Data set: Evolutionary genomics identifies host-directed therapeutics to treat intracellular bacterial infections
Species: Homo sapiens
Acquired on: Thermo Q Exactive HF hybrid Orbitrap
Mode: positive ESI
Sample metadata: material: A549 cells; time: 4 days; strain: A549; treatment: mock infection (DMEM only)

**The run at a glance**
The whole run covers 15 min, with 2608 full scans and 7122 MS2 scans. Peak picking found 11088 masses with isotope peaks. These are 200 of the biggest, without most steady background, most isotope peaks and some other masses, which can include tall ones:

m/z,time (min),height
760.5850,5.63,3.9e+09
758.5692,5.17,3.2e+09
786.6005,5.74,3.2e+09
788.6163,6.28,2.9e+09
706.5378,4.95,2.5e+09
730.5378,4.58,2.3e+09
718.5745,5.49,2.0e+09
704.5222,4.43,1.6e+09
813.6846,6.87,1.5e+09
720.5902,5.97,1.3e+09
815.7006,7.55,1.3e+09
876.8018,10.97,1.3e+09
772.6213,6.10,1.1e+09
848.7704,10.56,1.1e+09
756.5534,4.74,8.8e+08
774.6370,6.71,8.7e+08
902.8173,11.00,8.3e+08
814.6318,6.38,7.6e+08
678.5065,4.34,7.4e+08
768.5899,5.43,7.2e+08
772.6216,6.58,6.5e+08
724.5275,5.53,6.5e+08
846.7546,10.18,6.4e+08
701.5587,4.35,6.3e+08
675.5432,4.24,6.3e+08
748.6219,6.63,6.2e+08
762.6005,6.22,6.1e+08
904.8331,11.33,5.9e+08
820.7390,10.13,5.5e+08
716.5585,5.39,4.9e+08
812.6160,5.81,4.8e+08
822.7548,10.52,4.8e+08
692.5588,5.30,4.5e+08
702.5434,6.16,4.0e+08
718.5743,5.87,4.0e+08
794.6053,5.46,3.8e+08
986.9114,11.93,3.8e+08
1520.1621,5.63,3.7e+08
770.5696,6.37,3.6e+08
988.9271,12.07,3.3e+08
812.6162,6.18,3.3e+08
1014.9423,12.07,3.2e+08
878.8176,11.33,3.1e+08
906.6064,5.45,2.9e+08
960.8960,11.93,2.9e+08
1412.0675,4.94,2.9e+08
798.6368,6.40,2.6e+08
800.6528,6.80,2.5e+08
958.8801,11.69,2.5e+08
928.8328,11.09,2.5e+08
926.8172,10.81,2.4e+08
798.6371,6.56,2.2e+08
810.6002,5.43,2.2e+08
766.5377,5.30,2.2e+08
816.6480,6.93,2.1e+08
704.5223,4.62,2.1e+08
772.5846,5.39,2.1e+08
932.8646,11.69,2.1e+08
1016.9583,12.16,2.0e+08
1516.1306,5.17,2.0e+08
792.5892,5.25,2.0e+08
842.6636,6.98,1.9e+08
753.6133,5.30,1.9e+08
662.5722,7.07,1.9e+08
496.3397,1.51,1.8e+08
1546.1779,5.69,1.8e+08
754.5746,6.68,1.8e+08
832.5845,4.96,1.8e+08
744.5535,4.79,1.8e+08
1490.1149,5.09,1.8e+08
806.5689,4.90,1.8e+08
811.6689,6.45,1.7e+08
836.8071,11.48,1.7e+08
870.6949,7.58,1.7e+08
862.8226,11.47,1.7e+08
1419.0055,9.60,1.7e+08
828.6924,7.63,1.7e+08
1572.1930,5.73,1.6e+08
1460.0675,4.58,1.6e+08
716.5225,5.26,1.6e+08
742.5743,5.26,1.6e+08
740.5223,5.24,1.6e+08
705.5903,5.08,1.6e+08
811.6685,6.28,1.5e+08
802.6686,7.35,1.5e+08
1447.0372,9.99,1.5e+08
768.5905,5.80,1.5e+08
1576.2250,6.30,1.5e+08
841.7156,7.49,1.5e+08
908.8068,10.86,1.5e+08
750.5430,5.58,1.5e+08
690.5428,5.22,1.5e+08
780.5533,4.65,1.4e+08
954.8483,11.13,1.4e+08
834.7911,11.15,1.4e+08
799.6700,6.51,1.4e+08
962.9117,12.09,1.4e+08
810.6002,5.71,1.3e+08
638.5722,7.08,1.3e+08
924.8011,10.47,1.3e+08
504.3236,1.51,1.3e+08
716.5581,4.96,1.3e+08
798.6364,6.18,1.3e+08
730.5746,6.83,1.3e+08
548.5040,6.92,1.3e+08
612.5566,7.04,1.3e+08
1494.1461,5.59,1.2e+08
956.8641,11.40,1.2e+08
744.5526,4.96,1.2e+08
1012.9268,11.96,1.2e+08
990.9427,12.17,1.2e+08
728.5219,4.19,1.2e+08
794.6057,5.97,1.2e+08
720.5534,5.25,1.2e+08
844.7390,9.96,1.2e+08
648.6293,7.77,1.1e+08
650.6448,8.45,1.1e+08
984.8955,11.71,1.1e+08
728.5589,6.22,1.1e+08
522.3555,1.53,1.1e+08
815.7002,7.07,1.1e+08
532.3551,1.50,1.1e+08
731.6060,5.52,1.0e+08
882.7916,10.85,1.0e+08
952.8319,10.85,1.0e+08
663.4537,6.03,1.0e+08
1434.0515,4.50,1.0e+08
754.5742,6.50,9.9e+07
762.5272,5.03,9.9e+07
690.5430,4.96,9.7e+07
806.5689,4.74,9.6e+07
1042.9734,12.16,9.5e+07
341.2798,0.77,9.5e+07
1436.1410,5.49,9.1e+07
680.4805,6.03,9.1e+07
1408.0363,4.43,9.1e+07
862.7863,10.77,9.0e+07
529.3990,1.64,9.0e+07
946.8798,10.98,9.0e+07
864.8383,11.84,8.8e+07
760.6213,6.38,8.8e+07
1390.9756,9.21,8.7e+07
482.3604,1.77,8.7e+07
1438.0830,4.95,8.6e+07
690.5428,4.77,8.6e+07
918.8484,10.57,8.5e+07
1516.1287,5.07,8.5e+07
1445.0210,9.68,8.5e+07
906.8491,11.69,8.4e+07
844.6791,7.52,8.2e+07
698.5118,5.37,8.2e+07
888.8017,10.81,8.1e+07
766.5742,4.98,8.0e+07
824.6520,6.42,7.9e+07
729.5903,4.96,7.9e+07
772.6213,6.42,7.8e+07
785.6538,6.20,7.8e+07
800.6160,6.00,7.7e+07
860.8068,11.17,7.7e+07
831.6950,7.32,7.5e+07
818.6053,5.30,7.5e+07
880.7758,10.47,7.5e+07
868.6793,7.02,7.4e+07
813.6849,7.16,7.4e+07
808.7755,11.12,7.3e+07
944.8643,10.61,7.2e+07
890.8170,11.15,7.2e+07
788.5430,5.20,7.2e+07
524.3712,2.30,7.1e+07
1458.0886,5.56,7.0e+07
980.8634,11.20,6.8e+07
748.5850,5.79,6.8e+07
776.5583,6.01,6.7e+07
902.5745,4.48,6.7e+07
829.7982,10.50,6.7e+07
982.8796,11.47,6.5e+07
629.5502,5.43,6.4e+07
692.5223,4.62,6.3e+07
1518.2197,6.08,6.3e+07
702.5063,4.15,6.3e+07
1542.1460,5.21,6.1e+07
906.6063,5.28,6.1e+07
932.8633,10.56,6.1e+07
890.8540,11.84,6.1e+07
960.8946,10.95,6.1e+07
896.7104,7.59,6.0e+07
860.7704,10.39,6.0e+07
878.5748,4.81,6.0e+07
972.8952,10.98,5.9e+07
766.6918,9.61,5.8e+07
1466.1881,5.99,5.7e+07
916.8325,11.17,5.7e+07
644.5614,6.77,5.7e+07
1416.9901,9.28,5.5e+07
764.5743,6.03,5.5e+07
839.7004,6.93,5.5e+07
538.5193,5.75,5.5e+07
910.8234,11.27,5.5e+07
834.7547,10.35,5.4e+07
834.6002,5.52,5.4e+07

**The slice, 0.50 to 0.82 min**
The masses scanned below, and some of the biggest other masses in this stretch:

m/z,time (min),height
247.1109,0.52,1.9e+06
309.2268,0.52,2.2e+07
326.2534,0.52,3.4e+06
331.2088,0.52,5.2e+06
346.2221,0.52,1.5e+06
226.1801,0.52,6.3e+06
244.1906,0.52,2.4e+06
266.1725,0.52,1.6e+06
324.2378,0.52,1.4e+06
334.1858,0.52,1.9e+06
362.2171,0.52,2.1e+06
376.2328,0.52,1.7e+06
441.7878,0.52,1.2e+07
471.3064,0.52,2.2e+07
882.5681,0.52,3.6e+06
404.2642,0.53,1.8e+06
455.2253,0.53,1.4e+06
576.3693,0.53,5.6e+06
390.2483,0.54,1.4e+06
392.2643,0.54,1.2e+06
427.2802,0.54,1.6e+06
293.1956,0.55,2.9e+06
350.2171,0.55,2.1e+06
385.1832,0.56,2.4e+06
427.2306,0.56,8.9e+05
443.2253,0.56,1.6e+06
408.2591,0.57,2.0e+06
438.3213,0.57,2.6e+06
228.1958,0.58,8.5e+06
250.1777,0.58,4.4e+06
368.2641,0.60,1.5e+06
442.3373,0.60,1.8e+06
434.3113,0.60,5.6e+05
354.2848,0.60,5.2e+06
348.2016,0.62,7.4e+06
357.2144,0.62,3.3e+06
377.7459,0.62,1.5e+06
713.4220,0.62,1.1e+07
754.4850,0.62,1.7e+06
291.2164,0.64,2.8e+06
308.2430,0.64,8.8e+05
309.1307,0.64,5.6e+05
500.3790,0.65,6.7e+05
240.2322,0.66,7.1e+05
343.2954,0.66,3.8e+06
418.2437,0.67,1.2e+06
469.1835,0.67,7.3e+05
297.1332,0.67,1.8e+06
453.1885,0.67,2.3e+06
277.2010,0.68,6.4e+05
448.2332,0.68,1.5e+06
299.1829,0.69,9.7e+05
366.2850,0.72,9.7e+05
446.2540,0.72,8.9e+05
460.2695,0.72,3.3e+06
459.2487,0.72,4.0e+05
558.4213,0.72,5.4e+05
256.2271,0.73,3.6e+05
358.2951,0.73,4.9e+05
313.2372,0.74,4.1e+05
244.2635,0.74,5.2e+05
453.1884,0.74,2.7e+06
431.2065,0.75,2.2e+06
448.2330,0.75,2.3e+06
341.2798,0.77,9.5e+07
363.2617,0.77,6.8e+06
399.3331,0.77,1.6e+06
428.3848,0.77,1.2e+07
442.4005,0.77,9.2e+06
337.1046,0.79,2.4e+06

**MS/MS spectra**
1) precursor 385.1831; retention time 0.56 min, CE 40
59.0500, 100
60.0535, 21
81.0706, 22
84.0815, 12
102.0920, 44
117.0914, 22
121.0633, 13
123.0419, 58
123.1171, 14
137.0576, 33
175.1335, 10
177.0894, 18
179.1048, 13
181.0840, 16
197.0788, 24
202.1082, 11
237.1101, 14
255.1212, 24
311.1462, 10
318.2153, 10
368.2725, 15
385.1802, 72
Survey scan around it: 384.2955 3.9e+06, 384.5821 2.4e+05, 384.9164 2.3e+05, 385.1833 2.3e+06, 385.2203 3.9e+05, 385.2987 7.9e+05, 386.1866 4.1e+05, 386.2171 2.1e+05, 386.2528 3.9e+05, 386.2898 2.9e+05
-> Low-mass fragments fit 123.1171 C9H15+, 117.0914 C6H13O2+, 102.0920 C5H12NO+, 84.0815 C5H10N+, 81.0706 C6H9+, 59.0500 C3H7O+.

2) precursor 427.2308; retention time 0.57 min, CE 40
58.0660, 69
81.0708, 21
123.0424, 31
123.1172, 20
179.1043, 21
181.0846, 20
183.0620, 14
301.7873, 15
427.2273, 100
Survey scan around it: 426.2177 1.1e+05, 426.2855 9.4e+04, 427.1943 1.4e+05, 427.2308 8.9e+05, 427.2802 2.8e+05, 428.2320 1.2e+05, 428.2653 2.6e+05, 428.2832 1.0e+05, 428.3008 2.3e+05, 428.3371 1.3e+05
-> Low-mass fragments fit 123.1172 C9H15+, 81.0708 C6H9+, 58.0660 C3H8N+.

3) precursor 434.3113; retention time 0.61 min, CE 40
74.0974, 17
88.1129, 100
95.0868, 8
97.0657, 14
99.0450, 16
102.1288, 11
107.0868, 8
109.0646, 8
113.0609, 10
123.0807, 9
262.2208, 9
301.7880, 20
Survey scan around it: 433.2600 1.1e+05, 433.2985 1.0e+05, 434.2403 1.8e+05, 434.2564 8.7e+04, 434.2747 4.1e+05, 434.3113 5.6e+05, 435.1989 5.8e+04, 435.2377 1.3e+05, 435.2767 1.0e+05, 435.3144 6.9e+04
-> Formula candidates: C22H44NO7+ 0.83. If C22H44NO7+: peaks explained: 123.0807 C8H11O+, 113.0609 C6H9O2+, 109.0646 C7H9O+, 107.0868 C8H11+, 102.1288 C6H16N+, 99.0450 C5H7O2+, 97.0657 C6H9O+, 95.0868 C7H11+, 88.1129 C5H14N+, 74.0974 C4H12N+. The spectrum may be mixed.

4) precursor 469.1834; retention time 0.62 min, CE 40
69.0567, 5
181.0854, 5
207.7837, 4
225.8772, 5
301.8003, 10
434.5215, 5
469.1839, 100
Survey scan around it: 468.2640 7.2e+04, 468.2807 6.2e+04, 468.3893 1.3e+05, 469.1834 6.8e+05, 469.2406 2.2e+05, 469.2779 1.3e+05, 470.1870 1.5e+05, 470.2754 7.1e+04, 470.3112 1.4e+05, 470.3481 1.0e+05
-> Best ion formula, uncertain: C24H30NaO8+. A better scan would help confirm this.

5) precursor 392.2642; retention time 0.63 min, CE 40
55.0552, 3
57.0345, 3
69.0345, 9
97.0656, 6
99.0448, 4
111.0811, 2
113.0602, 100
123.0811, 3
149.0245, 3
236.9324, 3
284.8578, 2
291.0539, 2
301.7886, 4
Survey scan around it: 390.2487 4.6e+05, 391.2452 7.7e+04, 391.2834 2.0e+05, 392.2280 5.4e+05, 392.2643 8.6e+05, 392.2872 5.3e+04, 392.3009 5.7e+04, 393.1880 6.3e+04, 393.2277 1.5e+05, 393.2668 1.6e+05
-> Composition C19H38NO7+; not identified further.
Peaks:
- m/z 69.0345 C4H5O+
- m/z 97.0656 C6H9O+
- m/z 99.0448 C5H7O2+
- m/z 113.0602 C6H9O2+

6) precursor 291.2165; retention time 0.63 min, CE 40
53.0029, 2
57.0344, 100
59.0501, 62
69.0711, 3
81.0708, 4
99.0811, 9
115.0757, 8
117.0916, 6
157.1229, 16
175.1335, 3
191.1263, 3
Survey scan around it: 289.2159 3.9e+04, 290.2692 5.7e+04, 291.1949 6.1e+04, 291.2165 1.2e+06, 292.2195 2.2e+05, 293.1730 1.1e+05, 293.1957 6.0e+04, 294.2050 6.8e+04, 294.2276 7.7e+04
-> Tentatively C=CCOCC(C)OCC(C)OCC(C)OCC(C)O or a related isomer (C15H30O5, [M+H]+).
Possible structures for C15H30O5 [M+H]+ (probability):
- C=CCOCC(C)OCC(C)OCC(C)OCC(C)O (0.40)
- 2-[2-[2-(2-prop-2-enoxypropoxy)propoxy]propoxy]propan-1-ol, C=CCOC(C)COC(C)COC(C)COC(C)CO (0.18)
- none of these (0.42)
Peaks:
- m/z 57.0344 C3H5O+
- m/z 59.0501 C3H7O+
- m/z 99.0811 C6H11O+
- m/z 115.0757 C6H11O2+
- m/z 117.0916 C6H13O2+
- m/z 157.1229 C9H17O2+

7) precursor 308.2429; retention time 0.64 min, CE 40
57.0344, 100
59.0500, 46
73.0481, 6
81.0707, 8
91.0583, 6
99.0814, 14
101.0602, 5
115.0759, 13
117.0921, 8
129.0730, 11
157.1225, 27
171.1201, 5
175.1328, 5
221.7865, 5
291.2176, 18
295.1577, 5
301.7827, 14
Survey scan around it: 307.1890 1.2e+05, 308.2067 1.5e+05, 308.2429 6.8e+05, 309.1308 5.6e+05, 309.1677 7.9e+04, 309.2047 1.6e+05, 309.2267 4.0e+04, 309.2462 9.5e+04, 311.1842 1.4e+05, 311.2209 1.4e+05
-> Elutes with scan 6, and together they fit one molecule, C15H30O5, as [M+H]+ there and [M+NH4]+ here. The ion is then C15H34NO5+.
Possible structures for C15H30O5 [M+NH4]+ (probability):
- C=CCOCC(C)OCC(C)OCC(C)OCC(C)O (0.44)
- 2-[2-[2-(2-prop-2-enoxypropoxy)propoxy]propoxy]propan-1-ol, C=CCOC(C)COC(C)COC(C)COC(C)CO (0.09)
- CC1COC(C)COC(C)COC(C)COC(C)CO1 (in silico) (0.03)
- none of these (0.44)
Peaks:
- m/z 57.0344 C3H5O+
- m/z 59.0500 C3H7O+
- m/z 81.0707 C6H9+
- m/z 99.0814 C6H11O+
- m/z 101.0602 C5H9O2+
- m/z 115.0759 C6H11O2+
- m/z 117.0921 C6H13O2+
- m/z 157.1225 C9H17O2+
- m/z 291.2176 C15H31O5+

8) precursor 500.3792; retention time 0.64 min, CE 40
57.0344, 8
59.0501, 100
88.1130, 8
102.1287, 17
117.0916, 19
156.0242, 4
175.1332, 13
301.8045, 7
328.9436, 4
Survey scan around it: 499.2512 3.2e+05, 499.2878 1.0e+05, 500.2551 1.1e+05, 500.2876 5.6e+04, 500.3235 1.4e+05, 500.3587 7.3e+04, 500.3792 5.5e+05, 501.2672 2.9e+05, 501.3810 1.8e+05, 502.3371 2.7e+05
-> PPG (8), CC(O)COC(C)COC(C)COC(C)COC(C)COC(C)COC(C)COC(C)CO; C24H50O9, [M+NH4]+. No standard was run.
Possible structures for C24H50O9 [M+NH4]+ (probability):
- PPG (8), CC(O)COC(C)COC(C)COC(C)COC(C)COC(C)COC(C)COC(C)CO (0.91)
- none of these (0.09)
Peaks:
- m/z 57.0344 C3H5O+
- m/z 59.0501 C3H7O+
- m/z 117.0916 C6H13O2+
- m/z 175.1332 C9H19O3+

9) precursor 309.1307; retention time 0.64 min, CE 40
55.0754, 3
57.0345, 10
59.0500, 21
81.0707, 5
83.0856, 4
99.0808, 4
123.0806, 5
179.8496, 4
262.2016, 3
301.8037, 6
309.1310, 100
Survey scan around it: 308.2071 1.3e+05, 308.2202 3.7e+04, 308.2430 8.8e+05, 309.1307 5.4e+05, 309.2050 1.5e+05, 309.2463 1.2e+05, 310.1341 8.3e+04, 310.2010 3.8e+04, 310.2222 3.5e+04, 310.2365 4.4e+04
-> Low-mass fragments fit 99.0808 C6H11O+, 83.0856 C6H11+, 81.0707 C6H9+, 59.0500 C3H7O+.

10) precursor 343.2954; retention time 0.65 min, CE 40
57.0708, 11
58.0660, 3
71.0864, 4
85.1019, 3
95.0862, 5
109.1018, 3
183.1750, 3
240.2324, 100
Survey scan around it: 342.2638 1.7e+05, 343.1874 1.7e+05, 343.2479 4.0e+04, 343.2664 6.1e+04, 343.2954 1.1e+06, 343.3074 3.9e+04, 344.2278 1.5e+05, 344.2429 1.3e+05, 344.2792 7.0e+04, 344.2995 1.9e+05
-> C19H38N2O3, seen as [M+H]+. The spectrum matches Lauramidopropyl betaine, CCCCCCCCCCCC(=O)NCCC[N+](C)(C)CC(=O)[O-] (MSI level 2). The spectrum does not place double bonds or branches.
Peaks:
- m/z 57.0708 C4H9+
- m/z 58.0660 C3H8N+
- m/z 71.0864 C5H11+
- m/z 85.1019 C6H13+
- m/z 95.0862 C7H11+
- m/z 109.1018 C8H13+
- m/z 183.1750 C12H23O+

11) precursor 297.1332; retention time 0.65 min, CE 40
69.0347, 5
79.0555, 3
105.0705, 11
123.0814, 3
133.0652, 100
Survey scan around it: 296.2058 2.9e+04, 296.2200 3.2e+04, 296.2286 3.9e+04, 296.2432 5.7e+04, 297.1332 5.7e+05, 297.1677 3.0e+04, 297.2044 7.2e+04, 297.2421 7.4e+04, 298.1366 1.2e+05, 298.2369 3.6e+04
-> Composition C15H21O6+; not identified further.
Peaks:
- m/z 69.0347 C4H5O+
- m/z 105.0705 C8H9+
- m/z 133.0652 C9H9O+

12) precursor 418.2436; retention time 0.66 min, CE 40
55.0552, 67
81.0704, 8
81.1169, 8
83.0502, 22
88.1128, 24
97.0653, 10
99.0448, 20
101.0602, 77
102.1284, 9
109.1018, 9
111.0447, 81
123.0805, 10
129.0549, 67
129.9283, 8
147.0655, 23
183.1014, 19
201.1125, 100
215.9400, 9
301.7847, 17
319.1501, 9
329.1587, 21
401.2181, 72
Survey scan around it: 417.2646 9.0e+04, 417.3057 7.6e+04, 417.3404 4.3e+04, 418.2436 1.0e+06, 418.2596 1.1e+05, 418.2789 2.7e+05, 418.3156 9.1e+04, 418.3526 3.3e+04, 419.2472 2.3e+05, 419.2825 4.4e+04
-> Composition C20H36NO8+; not identified further.
Peaks:
- m/z 55.0552 C4H7+
- m/z 81.0704 C6H9+
- m/z 83.0502 C5H7O+
- m/z 97.0653 C6H9O+
- m/z 99.0448 C5H7O2+
- m/z 101.0602 C5H9O2+
- m/z 109.1018 C8H13+
- m/z 111.0447 C6H7O2+
- m/z 123.0805 C8H11O+
- m/z 129.0549 C6H9O3+
- m/z 147.0655 C6H11O4+
- m/z 201.1125 C10H17O4+
- m/z 401.2181 C20H33O8+

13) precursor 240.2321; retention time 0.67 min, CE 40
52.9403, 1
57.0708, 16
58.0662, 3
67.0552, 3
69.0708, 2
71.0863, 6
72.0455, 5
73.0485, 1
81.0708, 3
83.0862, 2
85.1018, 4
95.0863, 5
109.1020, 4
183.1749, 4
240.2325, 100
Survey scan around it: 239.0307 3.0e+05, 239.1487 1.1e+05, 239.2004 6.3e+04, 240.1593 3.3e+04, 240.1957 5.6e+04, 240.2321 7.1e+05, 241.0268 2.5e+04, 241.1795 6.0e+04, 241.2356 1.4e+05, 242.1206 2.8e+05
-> Composition C15H30NO+; not identified further.
Possible structures for C15H31NO2 [M+H-H2O]+ (probability):
- Lauric isopropanolamide, CCCCCCCCCCCC(=O)NCC(C)O (0.15)
- N-(3-hydroxypropyl)dodecanamide, CCCCCCCCCCCC(=O)NCCCO (0.08)
- none of these (0.77)
Peaks:
- m/z 57.0708 C4H9+
- m/z 58.0662 C3H8N+
- m/z 67.0552 C5H7+
- m/z 69.0708 C5H9+
- m/z 71.0863 C5H11+
- m/z 72.0455 C3H6NO+
- m/z 81.0708 C6H9+
- m/z 83.0862 C6H11+
- m/z 85.1018 C6H13+
- m/z 95.0863 C7H11+
- m/z 109.1020 C8H13+
- m/z 183.1749 C12H23O+
- m/z 240.2325 C15H30NO+ precursor

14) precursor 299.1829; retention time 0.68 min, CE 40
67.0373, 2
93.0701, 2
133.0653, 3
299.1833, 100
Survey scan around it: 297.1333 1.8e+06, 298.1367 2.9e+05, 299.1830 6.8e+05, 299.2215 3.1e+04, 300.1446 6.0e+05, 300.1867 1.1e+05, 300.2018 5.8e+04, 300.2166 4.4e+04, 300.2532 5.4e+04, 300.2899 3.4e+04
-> Ion C14H28NaO5+, likely [M+Na]+ of C14H28O5; structure open. Likely class: Fatty Acyls. Another ion of the same compound would help confirm this.
Peaks:
- m/z 93.0701 C7H9+
- m/z 133.0653 C9H9O+
- m/z 299.1833 C14H28NaO5+ precursor

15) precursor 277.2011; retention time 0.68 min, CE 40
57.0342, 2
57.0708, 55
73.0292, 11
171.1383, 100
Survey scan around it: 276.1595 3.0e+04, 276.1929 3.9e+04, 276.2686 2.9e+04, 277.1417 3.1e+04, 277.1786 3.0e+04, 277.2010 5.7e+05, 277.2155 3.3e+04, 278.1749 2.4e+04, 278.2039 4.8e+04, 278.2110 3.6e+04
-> Comes out with scan 14, and together they fit one molecule, C14H28O5, as [M+Na]+ there and [M+H]+ here. So this ion is probably C14H29O5+.
Peaks:
- m/z 57.0708 C4H9+
- m/z 73.0292 C3H5O2+
- m/z 171.1383 C10H19O2+

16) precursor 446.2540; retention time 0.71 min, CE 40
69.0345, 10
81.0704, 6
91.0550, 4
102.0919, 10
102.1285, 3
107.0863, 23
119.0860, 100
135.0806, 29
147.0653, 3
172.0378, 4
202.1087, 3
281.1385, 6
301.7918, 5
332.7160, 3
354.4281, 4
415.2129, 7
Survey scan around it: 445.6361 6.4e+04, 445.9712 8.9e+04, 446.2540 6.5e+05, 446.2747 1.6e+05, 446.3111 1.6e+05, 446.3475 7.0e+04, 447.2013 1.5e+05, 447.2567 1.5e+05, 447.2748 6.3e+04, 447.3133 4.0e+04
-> Ion C25H36NO6+, likely [M+NH4]+ of C25H32O6; structure open.
Possible structures for C25H32O6 [M+NH4]+ (probability):
- Cc1ccc(C2OC(C(O)CO)C3OC(c4ccc(C)c(C)c4)OC(C)C3O2)cc1C (0.13)
- Cc1ccc(C2OC3COC(c4ccc(C(C)C)cc4)OC3C(C(O)CO)O2)cc1C (0.09)
- Cc1ccc(C2OCC3OC(c4ccc(C(C)C)cc4)OC(C(O)CO)C3O2)cc1C (0.05)
- none of these (0.73)
Peaks:
- m/z 69.0345 C4H5O+
- m/z 81.0704 C6H9+
- m/z 91.0550 C7H7+
- m/z 107.0863 C8H11+
- m/z 119.0860 C9H11+
- m/z 135.0806 C9H11O+
- m/z 415.2129 C24H31O6+

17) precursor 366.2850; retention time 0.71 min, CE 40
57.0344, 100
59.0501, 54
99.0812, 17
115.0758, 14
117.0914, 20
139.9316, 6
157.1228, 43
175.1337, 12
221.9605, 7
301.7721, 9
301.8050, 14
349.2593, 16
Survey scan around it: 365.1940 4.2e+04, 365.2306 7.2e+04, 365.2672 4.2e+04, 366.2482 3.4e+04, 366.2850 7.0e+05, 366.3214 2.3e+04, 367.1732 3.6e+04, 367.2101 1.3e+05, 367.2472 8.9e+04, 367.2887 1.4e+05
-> Ion C18H40NO6+, likely [M+NH4]+ of C18H36O6; structure open.
Possible structures for C18H36O6 [M+NH4]+ (probability):
- C=CCOCC(C)OCC(C)OCC(C)OCC(C)OCC(C)O (0.38)
- C=CCOC(C)COC(C)COC(C)COC(C)COC(C)CO (0.17)
- CC1COC(C)COC(C)COC(C)COC(C)COC(C)CO1 (0.16)
- none of these (0.29)
Peaks:
- m/z 57.0344 C3H5O+
- m/z 59.0501 C3H7O+
- m/z 99.0812 C6H11O+
- m/z 115.0758 C6H11O2+
- m/z 117.0914 C6H13O2+
- m/z 157.1228 C9H17O2+
- m/z 175.1337 C9H19O3+

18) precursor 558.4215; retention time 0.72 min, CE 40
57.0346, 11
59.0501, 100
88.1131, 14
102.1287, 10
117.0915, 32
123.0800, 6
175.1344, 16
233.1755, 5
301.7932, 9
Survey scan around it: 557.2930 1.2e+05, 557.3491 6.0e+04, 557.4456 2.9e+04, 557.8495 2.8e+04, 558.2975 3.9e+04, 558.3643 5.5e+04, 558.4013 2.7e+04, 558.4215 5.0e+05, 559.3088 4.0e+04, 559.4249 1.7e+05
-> PPG (9), CC(O)COC(C)COC(C)COC(C)COC(C)COC(C)COC(C)COC(C)COC(C)CO; C27H56O10, [M+NH4]+. No standard was run.
Possible structures for C27H56O10 [M+NH4]+ (probability):
- PPG (9), CC(O)COC(C)COC(C)COC(C)COC(C)COC(C)COC(C)COC(C)COC(C)CO (0.95)
- none of these (0.05)
Peaks:
- m/z 57.0346 C3H5O+
- m/z 59.0501 C3H7O+
- m/z 117.0915 C6H13O2+
- m/z 175.1344 C9H19O3+
- m/z 233.1755 C12H25O4+

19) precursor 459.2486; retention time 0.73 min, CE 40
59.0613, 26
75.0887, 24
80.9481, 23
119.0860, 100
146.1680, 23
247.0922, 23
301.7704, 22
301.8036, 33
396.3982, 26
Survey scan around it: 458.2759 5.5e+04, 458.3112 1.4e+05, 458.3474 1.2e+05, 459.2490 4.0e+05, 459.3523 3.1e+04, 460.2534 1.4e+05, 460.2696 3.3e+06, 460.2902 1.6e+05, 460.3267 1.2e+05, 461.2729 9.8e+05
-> Low-mass fragments fit 119.0860 C9H11+, 59.0613 C2H7N2+.

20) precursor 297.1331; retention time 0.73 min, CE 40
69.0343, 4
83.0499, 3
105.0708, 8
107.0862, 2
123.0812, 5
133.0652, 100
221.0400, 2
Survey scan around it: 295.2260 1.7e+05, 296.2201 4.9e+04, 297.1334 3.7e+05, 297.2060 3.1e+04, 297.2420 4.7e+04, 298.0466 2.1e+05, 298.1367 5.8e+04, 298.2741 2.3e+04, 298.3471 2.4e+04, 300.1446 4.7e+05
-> Composition C15H21O6+; not identified further.
Peaks:
- m/z 69.0343 C4H5O+
- m/z 105.0708 C8H9+
- m/z 123.0812 C8H11O+
- m/z 133.0652 C9H9O+

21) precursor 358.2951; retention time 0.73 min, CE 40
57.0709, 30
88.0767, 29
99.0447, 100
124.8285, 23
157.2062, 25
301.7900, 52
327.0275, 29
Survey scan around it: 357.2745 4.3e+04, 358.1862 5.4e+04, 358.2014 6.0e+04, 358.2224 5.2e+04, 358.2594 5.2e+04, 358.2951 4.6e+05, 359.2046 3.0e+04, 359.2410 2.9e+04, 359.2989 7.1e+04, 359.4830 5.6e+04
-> Composition C20H40NO4+; not identified further.
Possible structures for C20H36O4 [M+NH4]+ (probability):
- Bis(2-ethylhexyl), CCCCC(CC)COC(=O)C=CC(=O)OCC(CC)CCCC (0.15)
- none of these (0.85)
Peaks:
- m/z 57.0709 C4H9+
- m/z 88.0767 C4H10NO+
- m/z 99.0447 C5H7O2+

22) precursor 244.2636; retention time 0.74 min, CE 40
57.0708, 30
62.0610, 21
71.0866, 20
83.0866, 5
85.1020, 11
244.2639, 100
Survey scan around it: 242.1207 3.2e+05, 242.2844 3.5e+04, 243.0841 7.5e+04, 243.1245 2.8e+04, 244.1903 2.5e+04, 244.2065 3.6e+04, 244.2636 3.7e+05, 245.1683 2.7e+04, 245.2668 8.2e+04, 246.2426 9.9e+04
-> Ion C15H34NO+, likely [M+H]+ of C15H33NO; structure open.
Possible structures for C15H33NO [M+H]+ (probability):
- 2-(tridecan-2-ylamino)ethanol, CCCCCCCCCCCC(C)NCCO (0.16)
- none of these (0.84)
Peaks:
- m/z 57.0708 C4H9+
- m/z 62.0610 C2H8NO+
- m/z 71.0866 C5H11+
- m/z 83.0866 C6H11+
- m/z 85.1020 C6H13+
- m/z 244.2639 C15H34NO+ precursor

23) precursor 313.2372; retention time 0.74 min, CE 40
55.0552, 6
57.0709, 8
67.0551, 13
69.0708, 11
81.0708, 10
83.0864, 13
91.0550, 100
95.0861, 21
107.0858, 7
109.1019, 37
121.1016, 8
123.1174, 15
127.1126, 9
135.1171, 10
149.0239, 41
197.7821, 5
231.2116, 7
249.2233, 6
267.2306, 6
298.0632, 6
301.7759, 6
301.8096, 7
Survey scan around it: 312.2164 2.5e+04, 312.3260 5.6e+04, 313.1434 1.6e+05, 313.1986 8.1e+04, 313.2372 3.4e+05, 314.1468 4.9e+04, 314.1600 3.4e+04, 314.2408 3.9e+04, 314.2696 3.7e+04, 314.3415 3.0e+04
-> Composition C18H33O4+; not identified further.
Peaks:
- m/z 55.0552 C4H7+
- m/z 57.0709 C4H9+
- m/z 67.0551 C5H7+
- m/z 69.0708 C5H9+
- m/z 81.0708 C6H9+
- m/z 83.0864 C6H11+
- m/z 91.0550 C7H7+
- m/z 95.0861 C7H11+
- m/z 107.0858 C8H11+
- m/z 109.1019 C8H13+
- m/z 121.1016 C9H13+
- m/z 123.1174 C9H15+
- m/z 127.1126 C8H15O+
- m/z 135.1171 C10H15+
- m/z 231.2116 C17H27+
- m/z 249.2233 C17H29O+

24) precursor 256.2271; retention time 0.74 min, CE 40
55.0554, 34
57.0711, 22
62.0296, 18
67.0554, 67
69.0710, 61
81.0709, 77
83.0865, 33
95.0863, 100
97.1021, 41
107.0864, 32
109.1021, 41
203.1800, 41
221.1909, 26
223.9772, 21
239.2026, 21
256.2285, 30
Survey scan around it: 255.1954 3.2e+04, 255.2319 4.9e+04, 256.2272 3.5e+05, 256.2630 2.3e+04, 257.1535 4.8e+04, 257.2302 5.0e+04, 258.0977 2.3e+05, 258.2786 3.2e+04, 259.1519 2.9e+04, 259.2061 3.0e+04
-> Ion C15H30NO2+, likely [M+NH4]+ of C15H26O2; structure open.
Peaks:
- m/z 55.0554 C4H7+
- m/z 57.0711 C4H9+
- m/z 67.0554 C5H7+
- m/z 69.0710 C5H9+
- m/z 81.0709 C6H9+
- m/z 83.0865 C6H11+
- m/z 95.0863 C7H11+
- m/z 97.1021 C7H13+
- m/z 107.0864 C8H11+
- m/z 109.1021 C8H13+
- m/z 203.1800 C15H23+
- m/z 221.1909 C15H25O+
- m/z 239.2026 C15H27O2+
- m/z 256.2285 C15H30NO2+ precursor

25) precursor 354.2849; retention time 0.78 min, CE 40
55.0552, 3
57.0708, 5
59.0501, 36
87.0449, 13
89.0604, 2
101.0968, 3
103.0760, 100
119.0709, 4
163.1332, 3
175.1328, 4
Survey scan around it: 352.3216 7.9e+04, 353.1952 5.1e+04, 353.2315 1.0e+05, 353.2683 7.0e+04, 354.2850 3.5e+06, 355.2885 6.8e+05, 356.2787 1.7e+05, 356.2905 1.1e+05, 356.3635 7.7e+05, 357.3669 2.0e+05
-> Ion C17H40NO6+, likely [M+NH4]+ of C17H36O6; structure open.
Possible structures for C17H36O6 [M+NH4]+ (probability):
- CCCCOCCOCCOCOCCOCCOCCCC (0.38)
- none of these (0.62)
Peaks:
- m/z 57.0708 C4H9+
- m/z 59.0501 C3H7O+
- m/z 87.0449 C4H7O2+
- m/z 103.0760 C5H11O2+

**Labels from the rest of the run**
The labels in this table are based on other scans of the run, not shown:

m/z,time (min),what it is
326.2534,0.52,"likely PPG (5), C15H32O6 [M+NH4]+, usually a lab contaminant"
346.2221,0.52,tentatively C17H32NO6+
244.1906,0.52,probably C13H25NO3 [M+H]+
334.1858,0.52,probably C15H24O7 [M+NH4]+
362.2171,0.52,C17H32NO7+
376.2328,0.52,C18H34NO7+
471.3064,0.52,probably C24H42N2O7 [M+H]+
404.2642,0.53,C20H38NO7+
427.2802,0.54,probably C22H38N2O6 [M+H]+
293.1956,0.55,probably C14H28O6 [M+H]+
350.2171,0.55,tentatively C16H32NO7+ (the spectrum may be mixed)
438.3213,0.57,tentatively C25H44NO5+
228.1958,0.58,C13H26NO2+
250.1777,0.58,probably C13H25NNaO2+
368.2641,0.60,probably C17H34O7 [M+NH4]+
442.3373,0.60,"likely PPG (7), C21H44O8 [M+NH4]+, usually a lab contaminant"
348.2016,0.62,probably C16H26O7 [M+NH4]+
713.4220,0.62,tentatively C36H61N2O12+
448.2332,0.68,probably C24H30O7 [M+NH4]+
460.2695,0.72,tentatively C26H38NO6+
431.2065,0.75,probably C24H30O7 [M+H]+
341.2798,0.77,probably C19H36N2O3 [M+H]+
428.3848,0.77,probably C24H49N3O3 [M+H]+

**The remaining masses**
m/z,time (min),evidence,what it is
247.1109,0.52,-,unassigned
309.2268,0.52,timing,"probably [M+H]+ of the molecule that gives 326.2534 (likely PPG (5)), usually a lab contaminant"
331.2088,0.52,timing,"probably [M+Na]+ of the molecule that gives 326.2534 (likely PPG (5)), usually a lab contaminant"
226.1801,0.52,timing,probably [M+H-H2O]+ of the molecule that gives 244.1906 (C13H25NO3)
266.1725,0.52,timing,probably [M+Na]+ of the molecule that gives 244.1906 (C13H25NO3)
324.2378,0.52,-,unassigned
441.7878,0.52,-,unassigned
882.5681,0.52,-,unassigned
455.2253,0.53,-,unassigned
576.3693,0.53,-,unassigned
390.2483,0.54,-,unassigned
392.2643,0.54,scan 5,C19H38NO7+
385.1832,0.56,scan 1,unassigned
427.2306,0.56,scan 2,unassigned
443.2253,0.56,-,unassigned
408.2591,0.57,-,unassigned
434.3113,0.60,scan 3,unassigned
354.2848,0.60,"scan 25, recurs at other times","probably C17H36O6 [M+NH4]+ (perhaps background, or a peak's tail)"
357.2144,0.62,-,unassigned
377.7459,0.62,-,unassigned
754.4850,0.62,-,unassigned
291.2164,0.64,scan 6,"tentatively C=CCOCC(C)OCC(C)OCC(C)OCC(C)O or an isomer, C15H30O5 [M+H]+, usually a lab contaminant"
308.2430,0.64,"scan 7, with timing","probably [M+NH4]+ of the molecule that gives 291.2164 (tentatively C=CCOCC(C)OCC(C)OCC(C)OCC(C)O or an isomer), usually a lab contaminant"
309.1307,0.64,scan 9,unassigned
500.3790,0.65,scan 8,"PPG (8), C24H50O9 [M+NH4]+, usually a lab contaminant"
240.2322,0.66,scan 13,C15H30NO+
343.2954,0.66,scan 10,"putatively Lauramidopropyl betaine or an isomer, C19H38N2O3 [M+H]+, usually a lab contaminant"
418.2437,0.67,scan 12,C20H36NO8+
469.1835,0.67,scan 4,tentatively C24H30NaO8+
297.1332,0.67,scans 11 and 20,C15H21O6+
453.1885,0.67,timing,probably [M+Na]+ of the molecule that gives 448.2332 (C24H30O7)
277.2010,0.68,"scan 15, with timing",probably [M+H]+ of the molecule that gives 299.1829 (C14H28O5)
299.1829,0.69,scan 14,probably C14H28O5 [M+Na]+
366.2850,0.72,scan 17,probably C18H36O6 [M+NH4]+
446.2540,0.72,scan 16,probably C25H32O6 [M+NH4]+
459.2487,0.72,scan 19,unassigned
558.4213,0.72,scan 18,"PPG (9), C27H56O10 [M+NH4]+, usually a lab contaminant"
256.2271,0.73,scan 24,probably C15H26O2 [M+NH4]+
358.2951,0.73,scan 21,C20H40NO4+
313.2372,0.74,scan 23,C18H33O4+
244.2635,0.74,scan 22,probably C15H33NO [M+H]+
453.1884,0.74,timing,probably [M+Na]+ of the molecule that gives 431.2065 (C24H30O7)
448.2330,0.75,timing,probably [M+NH4]+ of the molecule that gives 431.2065 (C24H30O7)
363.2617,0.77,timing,probably [M+Na]+ of the molecule that gives 341.2798 (C19H36N2O3)
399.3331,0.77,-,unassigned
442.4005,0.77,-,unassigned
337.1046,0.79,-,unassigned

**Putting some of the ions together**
- At 0.52 min, 3 masses probably come from one molecule, likely PPG (5) (C15H32O6), usually a lab contaminant: 326.2534 [M+NH4]+, 309.2268 [M+H]+ and 331.2088 [M+Na]+.
- At 0.52 min, 3 masses probably come from one molecule, C13H25NO3: 244.1906 [M+H]+, 266.1725 [M+Na]+ and 226.1801 [M+H-H2O]+.
- At 0.64 min, 2 masses probably come from one molecule, tentatively C=CCOCC(C)OCC(C)OCC(C)OCC(C)O or an isomer (C15H30O5), usually a lab contaminant: 291.2164 [M+H]+ and 308.2430 [M+NH4]+.
- At 0.68 min, 2 masses probably come from one molecule, C24H30O7: 448.2332 [M+NH4]+ and 453.1885 [M+Na]+.
- At 0.69 min, 2 masses probably come from one molecule, C14H28O5: 299.1829 [M+Na]+ and 277.2010 [M+H]+.
- At 0.75 min, 3 masses probably come from one molecule, C24H30O7: 431.2065 [M+H]+, 453.1884 [M+Na]+ and 448.2330 [M+NH4]+.
- At 0.77 min, 2 masses probably come from one molecule, C19H36N2O3: 341.2798 [M+H]+ and 363.2617 [M+Na]+.